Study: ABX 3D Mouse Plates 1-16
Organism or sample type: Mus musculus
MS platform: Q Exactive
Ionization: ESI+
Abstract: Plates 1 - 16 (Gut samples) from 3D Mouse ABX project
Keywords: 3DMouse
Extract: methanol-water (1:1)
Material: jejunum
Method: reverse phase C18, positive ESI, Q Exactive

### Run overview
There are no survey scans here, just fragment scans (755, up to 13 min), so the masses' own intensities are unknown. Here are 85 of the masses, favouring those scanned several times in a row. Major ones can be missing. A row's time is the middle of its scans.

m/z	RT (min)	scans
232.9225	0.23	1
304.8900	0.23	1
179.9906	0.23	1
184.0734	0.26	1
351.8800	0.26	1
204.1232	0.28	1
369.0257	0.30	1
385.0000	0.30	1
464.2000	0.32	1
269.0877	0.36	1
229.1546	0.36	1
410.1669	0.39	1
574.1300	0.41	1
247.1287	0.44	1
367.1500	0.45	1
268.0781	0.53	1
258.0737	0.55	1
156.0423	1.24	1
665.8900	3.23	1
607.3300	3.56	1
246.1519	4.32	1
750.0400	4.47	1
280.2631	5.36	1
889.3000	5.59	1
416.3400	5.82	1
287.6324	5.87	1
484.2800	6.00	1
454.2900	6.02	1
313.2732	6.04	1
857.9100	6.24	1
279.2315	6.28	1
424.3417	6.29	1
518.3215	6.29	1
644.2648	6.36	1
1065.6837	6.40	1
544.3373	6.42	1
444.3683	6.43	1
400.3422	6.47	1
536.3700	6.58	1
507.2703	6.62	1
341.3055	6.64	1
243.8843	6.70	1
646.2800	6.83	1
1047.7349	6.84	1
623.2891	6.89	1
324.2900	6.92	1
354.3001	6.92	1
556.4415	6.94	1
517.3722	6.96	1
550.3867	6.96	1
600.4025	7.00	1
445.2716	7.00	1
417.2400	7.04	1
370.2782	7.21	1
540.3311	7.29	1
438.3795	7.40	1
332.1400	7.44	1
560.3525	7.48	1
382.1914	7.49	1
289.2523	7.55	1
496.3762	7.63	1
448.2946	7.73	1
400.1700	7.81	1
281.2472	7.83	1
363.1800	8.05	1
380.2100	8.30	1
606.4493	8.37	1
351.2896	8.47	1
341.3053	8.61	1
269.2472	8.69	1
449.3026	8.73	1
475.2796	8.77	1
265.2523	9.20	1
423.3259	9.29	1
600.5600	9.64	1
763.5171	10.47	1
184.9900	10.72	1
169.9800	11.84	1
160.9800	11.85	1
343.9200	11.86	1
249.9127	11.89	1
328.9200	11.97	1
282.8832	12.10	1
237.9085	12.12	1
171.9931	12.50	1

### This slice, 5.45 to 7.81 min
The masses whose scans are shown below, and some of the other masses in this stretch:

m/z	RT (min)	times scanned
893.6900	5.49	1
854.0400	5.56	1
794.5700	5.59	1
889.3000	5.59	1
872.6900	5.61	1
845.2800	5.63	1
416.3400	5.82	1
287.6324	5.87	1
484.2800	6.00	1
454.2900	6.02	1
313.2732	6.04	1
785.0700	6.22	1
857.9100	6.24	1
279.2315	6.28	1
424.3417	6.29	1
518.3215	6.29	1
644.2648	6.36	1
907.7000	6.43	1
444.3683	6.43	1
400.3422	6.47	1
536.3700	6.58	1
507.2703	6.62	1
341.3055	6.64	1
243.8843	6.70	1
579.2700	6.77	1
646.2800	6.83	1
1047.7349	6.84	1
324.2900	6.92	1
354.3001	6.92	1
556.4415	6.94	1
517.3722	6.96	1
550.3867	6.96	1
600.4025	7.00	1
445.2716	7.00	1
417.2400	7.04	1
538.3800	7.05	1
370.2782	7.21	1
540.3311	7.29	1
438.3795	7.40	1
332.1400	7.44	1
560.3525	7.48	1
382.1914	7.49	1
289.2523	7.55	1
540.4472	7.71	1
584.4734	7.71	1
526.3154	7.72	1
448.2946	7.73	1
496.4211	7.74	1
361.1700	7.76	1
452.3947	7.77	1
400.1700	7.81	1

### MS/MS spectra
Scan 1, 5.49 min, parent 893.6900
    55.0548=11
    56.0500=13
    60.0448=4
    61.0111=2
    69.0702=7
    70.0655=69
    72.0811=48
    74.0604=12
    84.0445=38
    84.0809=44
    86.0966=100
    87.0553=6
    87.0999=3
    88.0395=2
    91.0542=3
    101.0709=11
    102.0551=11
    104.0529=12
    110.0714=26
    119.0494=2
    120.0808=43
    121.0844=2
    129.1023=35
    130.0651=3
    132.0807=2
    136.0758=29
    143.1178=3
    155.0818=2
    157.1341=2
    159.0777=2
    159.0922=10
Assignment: Small ions: 159.0922 C10H11N2+, 136.0758 C8H10NO+, 129.1023 C6H13N2O+, 120.0808 C8H10N+, 110.0714 C5H8N3+, 102.0551 C4H8NO2+, 101.0709 C4H9N2O+, 87.0553 C3H7N2O+, 86.0966 C5H12N+, 84.0809 C5H10N+, 84.0445 C4H6NO+, 74.0604 C3H8NO+, 72.0811 C4H10N+, 70.0655 C4H8N+, 69.0702 C5H9+, 56.0500 C3H6N+, 55.0548 C4H7+. Often a marker: 136.0758 (tyrosine immonium), 120.0808 (phenylalanine immonium), 110.0714 (histidine immonium); isomers are possible. No confident formula. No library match.

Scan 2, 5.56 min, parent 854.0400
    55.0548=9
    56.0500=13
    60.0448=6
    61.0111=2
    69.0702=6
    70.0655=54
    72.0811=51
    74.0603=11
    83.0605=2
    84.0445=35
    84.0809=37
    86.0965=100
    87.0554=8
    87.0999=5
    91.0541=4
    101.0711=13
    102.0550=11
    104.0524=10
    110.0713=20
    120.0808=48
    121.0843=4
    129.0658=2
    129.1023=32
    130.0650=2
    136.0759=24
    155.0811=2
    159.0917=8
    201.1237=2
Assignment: Small ions: 159.0917 C10H11N2+, 136.0759 C8H10NO+, 129.1023 C6H13N2O+, 120.0808 C8H10N+, 110.0713 C5H8N3+, 102.0550 C4H8NO2+, 101.0711 C4H9N2O+, 87.0554 C3H7N2O+, 86.0965 C5H12N+, 84.0809 C5H10N+, 84.0445 C4H6NO+, 74.0603 C3H8NO+, 72.0811 C4H10N+, 70.0655 C4H8N+, 69.0702 C5H9+, 60.0448 C2H6NO+, 56.0500 C3H6N+, 55.0548 C4H7+. Often a marker: 136.0759 (tyrosine immonium), 120.0808 (phenylalanine immonium), 110.0713 (histidine immonium); isomers are possible. No confident formula. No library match.

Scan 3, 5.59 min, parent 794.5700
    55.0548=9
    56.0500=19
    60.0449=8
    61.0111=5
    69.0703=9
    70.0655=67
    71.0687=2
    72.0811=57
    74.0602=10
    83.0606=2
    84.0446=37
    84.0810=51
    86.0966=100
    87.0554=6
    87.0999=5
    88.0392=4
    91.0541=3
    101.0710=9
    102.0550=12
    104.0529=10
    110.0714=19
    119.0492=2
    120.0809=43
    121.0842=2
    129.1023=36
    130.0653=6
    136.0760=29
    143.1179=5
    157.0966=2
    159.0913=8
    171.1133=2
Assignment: Small ions: 159.0913 C10H11N2+, 143.1179 C7H15N2O+, 136.0760 C8H10NO+, 130.0653 C9H8N+, 129.1023 C6H13N2O+, 120.0809 C8H10N+, 110.0714 C5H8N3+, 102.0550 C4H8NO2+, 101.0710 C4H9N2O+, 87.0554 C3H7N2O+, 86.0966 C5H12N+, 84.0810 C5H10N+, 84.0446 C4H6NO+, 74.0602 C3H8NO+, 72.0811 C4H10N+, 70.0655 C4H8N+, 69.0703 C5H9+, 60.0449 C2H6NO+, 56.0500 C3H6N+, 55.0548 C4H7+. Often a marker: 136.0760 (tyrosine immonium), 120.0809 (phenylalanine immonium), 110.0714 (histidine immonium); isomers are possible. No confident formula. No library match.

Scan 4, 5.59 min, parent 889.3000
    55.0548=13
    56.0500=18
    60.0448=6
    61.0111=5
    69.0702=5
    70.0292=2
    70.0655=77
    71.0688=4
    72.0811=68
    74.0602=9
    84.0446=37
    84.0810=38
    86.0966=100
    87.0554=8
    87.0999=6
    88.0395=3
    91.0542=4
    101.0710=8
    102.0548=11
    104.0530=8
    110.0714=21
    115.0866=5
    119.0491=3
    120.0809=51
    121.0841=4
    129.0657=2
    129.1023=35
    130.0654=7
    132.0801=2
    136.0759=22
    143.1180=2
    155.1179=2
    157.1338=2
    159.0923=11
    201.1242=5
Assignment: Small ions: 159.0923 C10H11N2+, 136.0759 C8H10NO+, 130.0654 C9H8N+, 129.1023 C6H13N2O+, 120.0809 C8H10N+, 115.0866 C5H11N2O+, 110.0714 C5H8N3+, 102.0548 C4H8NO2+, 101.0710 C4H9N2O+, 87.0554 C3H7N2O+, 86.0966 C5H12N+, 84.0810 C5H10N+, 84.0446 C4H6NO+, 74.0602 C3H8NO+, 72.0811 C4H10N+, 70.0655 C4H8N+, 69.0702 C5H9+, 60.0448 C2H6NO+, 56.0500 C3H6N+, 55.0548 C4H7+. Often a marker: 136.0759 (tyrosine immonium), 120.0809 (phenylalanine immonium), 110.0714 (histidine immonium); isomers are possible. No confident formula. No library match.

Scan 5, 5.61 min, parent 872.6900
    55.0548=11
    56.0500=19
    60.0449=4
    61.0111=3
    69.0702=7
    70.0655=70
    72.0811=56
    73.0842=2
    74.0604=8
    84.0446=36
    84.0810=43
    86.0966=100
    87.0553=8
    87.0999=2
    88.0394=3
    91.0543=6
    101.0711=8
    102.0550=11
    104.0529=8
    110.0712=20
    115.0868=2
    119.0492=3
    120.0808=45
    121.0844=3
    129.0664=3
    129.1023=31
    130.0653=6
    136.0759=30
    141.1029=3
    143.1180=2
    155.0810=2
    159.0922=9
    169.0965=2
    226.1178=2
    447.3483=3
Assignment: Small ions: 159.0922 C10H11N2+, 136.0759 C8H10NO+, 130.0653 C9H8N+, 129.1023 C6H13N2O+, 120.0808 C8H10N+, 110.0712 C5H8N3+, 102.0550 C4H8NO2+, 101.0711 C4H9N2O+, 91.0543 C7H7+, 87.0553 C3H7N2O+, 86.0966 C5H12N+, 84.0810 C5H10N+, 84.0446 C4H6NO+, 74.0604 C3H8NO+, 72.0811 C4H10N+, 70.0655 C4H8N+, 69.0702 C5H9+, 56.0500 C3H6N+, 55.0548 C4H7+. Often a marker: 136.0759 (tyrosine immonium), 120.0808 (phenylalanine immonium), 110.0712 (histidine immonium); isomers are possible. No confident formula. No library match.

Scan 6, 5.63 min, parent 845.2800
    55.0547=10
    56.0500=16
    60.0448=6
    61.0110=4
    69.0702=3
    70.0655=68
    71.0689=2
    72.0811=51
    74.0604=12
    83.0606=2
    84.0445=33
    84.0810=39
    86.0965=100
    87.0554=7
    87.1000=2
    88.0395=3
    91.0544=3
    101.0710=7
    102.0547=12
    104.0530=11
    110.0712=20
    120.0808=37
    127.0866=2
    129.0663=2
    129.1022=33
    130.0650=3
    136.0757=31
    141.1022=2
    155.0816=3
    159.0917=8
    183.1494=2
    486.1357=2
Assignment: Small ions: 159.0917 C10H11N2+, 136.0757 C8H10NO+, 129.1022 C6H13N2O+, 120.0808 C8H10N+, 110.0712 C5H8N3+, 102.0547 C4H8NO2+, 101.0710 C4H9N2O+, 87.0554 C3H7N2O+, 86.0965 C5H12N+, 84.0810 C5H10N+, 84.0445 C4H6NO+, 74.0604 C3H8NO+, 72.0811 C4H10N+, 70.0655 C4H8N+, 60.0448 C2H6NO+, 56.0500 C3H6N+, 55.0547 C4H7+. Often a marker: 136.0757 (tyrosine immonium), 120.0808 (phenylalanine immonium), 110.0712 (histidine immonium); isomers are possible. No confident formula. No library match.

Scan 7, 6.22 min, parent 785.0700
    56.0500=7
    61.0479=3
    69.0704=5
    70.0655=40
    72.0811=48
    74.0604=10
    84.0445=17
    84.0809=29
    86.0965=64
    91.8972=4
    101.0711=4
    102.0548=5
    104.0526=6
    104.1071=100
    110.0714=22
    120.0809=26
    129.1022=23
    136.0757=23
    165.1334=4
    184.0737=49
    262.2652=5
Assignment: Small ions: 136.0757 C8H10NO+, 129.1022 C6H13N2O+, 120.0809 C8H10N+, 110.0714 C5H8N3+, 104.1071 C5H14NO+, 102.0548 C4H8NO2+, 86.0965 C5H12N+, 84.0809 C5H10N+, 84.0445 C4H6NO+, 74.0604 C3H8NO+, 72.0811 C4H10N+, 70.0655 C4H8N+, 56.0500 C3H6N+. Often a marker: 136.0757 (tyrosine immonium), 120.0809 (phenylalanine immonium), 110.0714 (histidine immonium); isomers are possible. No confident formula. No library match.

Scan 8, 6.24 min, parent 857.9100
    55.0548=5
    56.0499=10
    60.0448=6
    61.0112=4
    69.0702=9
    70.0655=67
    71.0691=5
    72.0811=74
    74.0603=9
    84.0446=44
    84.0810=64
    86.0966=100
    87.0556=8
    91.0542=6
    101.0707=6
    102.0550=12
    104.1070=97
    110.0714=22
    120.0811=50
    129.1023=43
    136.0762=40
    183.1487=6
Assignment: Small ions: 136.0762 C8H10NO+, 129.1023 C6H13N2O+, 120.0811 C8H10N+, 110.0714 C5H8N3+, 104.1070 C5H14NO+, 102.0550 C4H8NO2+, 101.0707 C4H9N2O+, 91.0542 C7H7+, 87.0556 C3H7N2O+, 86.0966 C5H12N+, 84.0810 C5H10N+, 84.0446 C4H6NO+, 74.0603 C3H8NO+, 72.0811 C4H10N+, 70.0655 C4H8N+, 69.0702 C5H9+, 60.0448 C2H6NO+, 56.0499 C3H6N+. Often a marker: 136.0762 (tyrosine immonium), 120.0811 (phenylalanine immonium), 110.0714 (histidine immonium); isomers are possible. No confident formula. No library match.

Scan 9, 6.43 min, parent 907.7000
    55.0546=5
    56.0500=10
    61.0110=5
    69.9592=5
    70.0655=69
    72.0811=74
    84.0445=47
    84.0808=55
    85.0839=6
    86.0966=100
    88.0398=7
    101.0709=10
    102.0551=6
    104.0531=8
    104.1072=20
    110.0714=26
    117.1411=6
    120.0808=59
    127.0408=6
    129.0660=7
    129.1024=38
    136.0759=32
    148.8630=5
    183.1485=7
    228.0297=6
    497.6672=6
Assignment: Small ions: 136.0759 C8H10NO+, 129.1024 C6H13N2O+, 129.0660 C5H9N2O2+, 120.0808 C8H10N+, 110.0714 C5H8N3+, 104.1072 C5H14NO+, 102.0551 C4H8NO2+, 101.0709 C4H9N2O+, 88.0398 C3H6NO2+, 86.0966 C5H12N+, 84.0808 C5H10N+, 84.0445 C4H6NO+, 72.0811 C4H10N+, 70.0655 C4H8N+, 56.0500 C3H6N+. Often a marker: 136.0759 (tyrosine immonium), 120.0808 (phenylalanine immonium), 110.0714 (histidine immonium); isomers are possible. No confident formula. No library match.

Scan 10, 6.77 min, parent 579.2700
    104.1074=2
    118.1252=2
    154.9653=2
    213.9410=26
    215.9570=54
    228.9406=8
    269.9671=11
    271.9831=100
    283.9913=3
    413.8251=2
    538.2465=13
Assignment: Best ion formula, uncertain: C28H45NaO9P+. Another ion of the same compound would help confirm this.

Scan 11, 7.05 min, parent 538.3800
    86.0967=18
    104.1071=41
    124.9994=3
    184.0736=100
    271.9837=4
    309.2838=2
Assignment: Small ions: 104.1071 C5H14NO+, 86.0967 C5H12N+. Often a marker: 104.1071 (choline); isomers are possible. No confident formula. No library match.

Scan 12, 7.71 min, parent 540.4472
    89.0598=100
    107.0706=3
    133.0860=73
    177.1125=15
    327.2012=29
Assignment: Tentatively CCCCCCCCCCCCCCOCCOCCOCCOCCOCCOCCOCCO or a related isomer (C28H58O8, [M+NH4]+). Class: Organooxygen compounds.
Annotated peaks: 327.2012: C14H31O8+

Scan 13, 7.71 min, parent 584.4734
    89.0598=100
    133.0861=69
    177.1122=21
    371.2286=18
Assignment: Tentatively CCCCCCCCCCCCCCOCCOCCOCCOCCOCCOCCOCCOCCO or a related isomer (C30H62O9, [M+NH4]+).
Annotated peaks: 89.0598: C4H9O2+; 133.0861: C6H13O3+; 177.1122: C8H17O4+; 371.2286: C16H35O9+

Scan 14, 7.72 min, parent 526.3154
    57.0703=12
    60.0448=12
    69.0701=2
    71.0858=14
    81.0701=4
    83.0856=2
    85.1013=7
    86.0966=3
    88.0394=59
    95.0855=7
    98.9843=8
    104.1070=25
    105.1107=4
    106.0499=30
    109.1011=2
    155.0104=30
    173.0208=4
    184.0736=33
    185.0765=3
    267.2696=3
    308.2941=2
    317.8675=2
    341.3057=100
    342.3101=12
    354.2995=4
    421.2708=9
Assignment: Tentatively the lipid LPS 18:0 (C24H48NO9P, [M+H]+).
Annotated peaks: 57.0703: C4H9+; 60.0448: C2H6NO+; 71.0858: C5H11+; 81.0701: C6H9+; 85.1013: C6H13+; 88.0394: C3H6NO2+; 95.0855: C7H11+; 98.9843: H4O4P+; 104.1070: C5H14NO+; 106.0499: C3H8NO3+; 155.0104: C3H8O5P+; 173.0208: C3H10O6P+; 184.0736: C5H15NO4P+; 341.3057: C21H41O3+; 421.2708: C21H42O6P+

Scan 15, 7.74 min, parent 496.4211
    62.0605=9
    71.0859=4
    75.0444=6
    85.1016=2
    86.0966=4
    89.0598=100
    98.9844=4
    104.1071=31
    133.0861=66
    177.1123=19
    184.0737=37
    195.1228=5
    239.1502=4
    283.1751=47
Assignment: Small ions: 133.0861 C6H13O3+, 104.1071 C5H14NO+, 89.0598 C4H9O2+, 75.0444 C3H7O2+, 62.0605 C2H8NO+. Often a marker: 133.0861 (polyethylene glycol unit), 104.1071 (choline), 89.0598 (polyethylene glycol unit); isomers are possible. No confident formula. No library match.

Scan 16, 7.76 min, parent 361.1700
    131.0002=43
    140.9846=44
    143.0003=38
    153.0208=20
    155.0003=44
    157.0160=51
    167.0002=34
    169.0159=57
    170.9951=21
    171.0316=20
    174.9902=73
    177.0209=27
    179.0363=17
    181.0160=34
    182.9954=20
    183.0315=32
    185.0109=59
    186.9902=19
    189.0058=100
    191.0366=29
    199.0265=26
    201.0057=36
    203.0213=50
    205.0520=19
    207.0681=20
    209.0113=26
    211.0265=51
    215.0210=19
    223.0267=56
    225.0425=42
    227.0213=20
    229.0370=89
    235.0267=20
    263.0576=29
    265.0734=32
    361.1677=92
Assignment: Reads as nickel adduct ion (NiC17H35O2S+).

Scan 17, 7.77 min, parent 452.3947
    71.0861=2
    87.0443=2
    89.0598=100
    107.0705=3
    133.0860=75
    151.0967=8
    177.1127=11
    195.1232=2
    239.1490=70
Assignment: Likely CCCCCCCCCCCCCCOCCOCCOCCOCCOCCO or a close isomer (C24H50O6, [M+NH4]+).
Annotated peaks: 151.0967: C6H15O4+; 239.1490: C10H23O6+

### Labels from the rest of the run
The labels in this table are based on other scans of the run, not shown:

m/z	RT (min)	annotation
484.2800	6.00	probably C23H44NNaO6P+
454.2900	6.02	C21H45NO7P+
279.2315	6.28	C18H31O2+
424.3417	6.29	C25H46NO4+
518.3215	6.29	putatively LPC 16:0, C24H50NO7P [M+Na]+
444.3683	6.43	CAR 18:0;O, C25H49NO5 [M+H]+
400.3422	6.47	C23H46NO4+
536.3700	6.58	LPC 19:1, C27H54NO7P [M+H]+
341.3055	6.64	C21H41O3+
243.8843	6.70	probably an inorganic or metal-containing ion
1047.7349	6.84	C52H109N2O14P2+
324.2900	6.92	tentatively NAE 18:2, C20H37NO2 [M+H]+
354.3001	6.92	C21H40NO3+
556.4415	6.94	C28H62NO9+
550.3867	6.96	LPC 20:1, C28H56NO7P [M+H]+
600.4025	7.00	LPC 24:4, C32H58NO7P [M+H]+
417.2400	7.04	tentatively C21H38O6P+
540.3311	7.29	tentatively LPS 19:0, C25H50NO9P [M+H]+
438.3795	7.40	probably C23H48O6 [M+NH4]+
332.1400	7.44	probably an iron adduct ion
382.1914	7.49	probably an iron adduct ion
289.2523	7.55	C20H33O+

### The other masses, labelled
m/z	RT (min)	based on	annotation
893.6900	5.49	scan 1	not assigned
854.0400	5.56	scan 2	not assigned
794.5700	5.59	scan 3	not assigned
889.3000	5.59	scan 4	not assigned
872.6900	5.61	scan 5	not assigned
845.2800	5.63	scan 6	not assigned
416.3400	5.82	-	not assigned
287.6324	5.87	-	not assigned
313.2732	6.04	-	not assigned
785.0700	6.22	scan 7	not assigned
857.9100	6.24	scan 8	not assigned
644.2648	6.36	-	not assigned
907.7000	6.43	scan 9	not assigned
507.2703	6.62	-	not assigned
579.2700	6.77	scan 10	tentatively C28H45NaO9P+
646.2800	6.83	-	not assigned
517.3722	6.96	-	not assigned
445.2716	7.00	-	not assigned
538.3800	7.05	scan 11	not assigned
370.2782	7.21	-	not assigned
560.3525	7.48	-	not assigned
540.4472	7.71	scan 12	tentatively CCCCCCCCCCCCCCOCCOCCOCCOCCOCCOCCOCCO or an isomer, C28H58O8 [M+NH4]+, usually a lab contaminant
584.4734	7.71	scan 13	tentatively CCCCCCCCCCCCCCOCCOCCOCCOCCOCCOCCOCCOCCO or an isomer, C30H62O9 [M+NH4]+, usually a lab contaminant
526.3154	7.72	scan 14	tentatively LPS 18:0, C24H48NO9P [M+H]+
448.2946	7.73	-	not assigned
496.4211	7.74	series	likely an ethoxylated polymer, one of a series with steps of C2H4O
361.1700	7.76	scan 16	probably a nickel adduct ion
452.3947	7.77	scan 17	likely CCCCCCCCCCCCCCOCCOCCOCCOCCOCCO or an isomer, C24H50O6 [M+NH4]+, usually a lab contaminant
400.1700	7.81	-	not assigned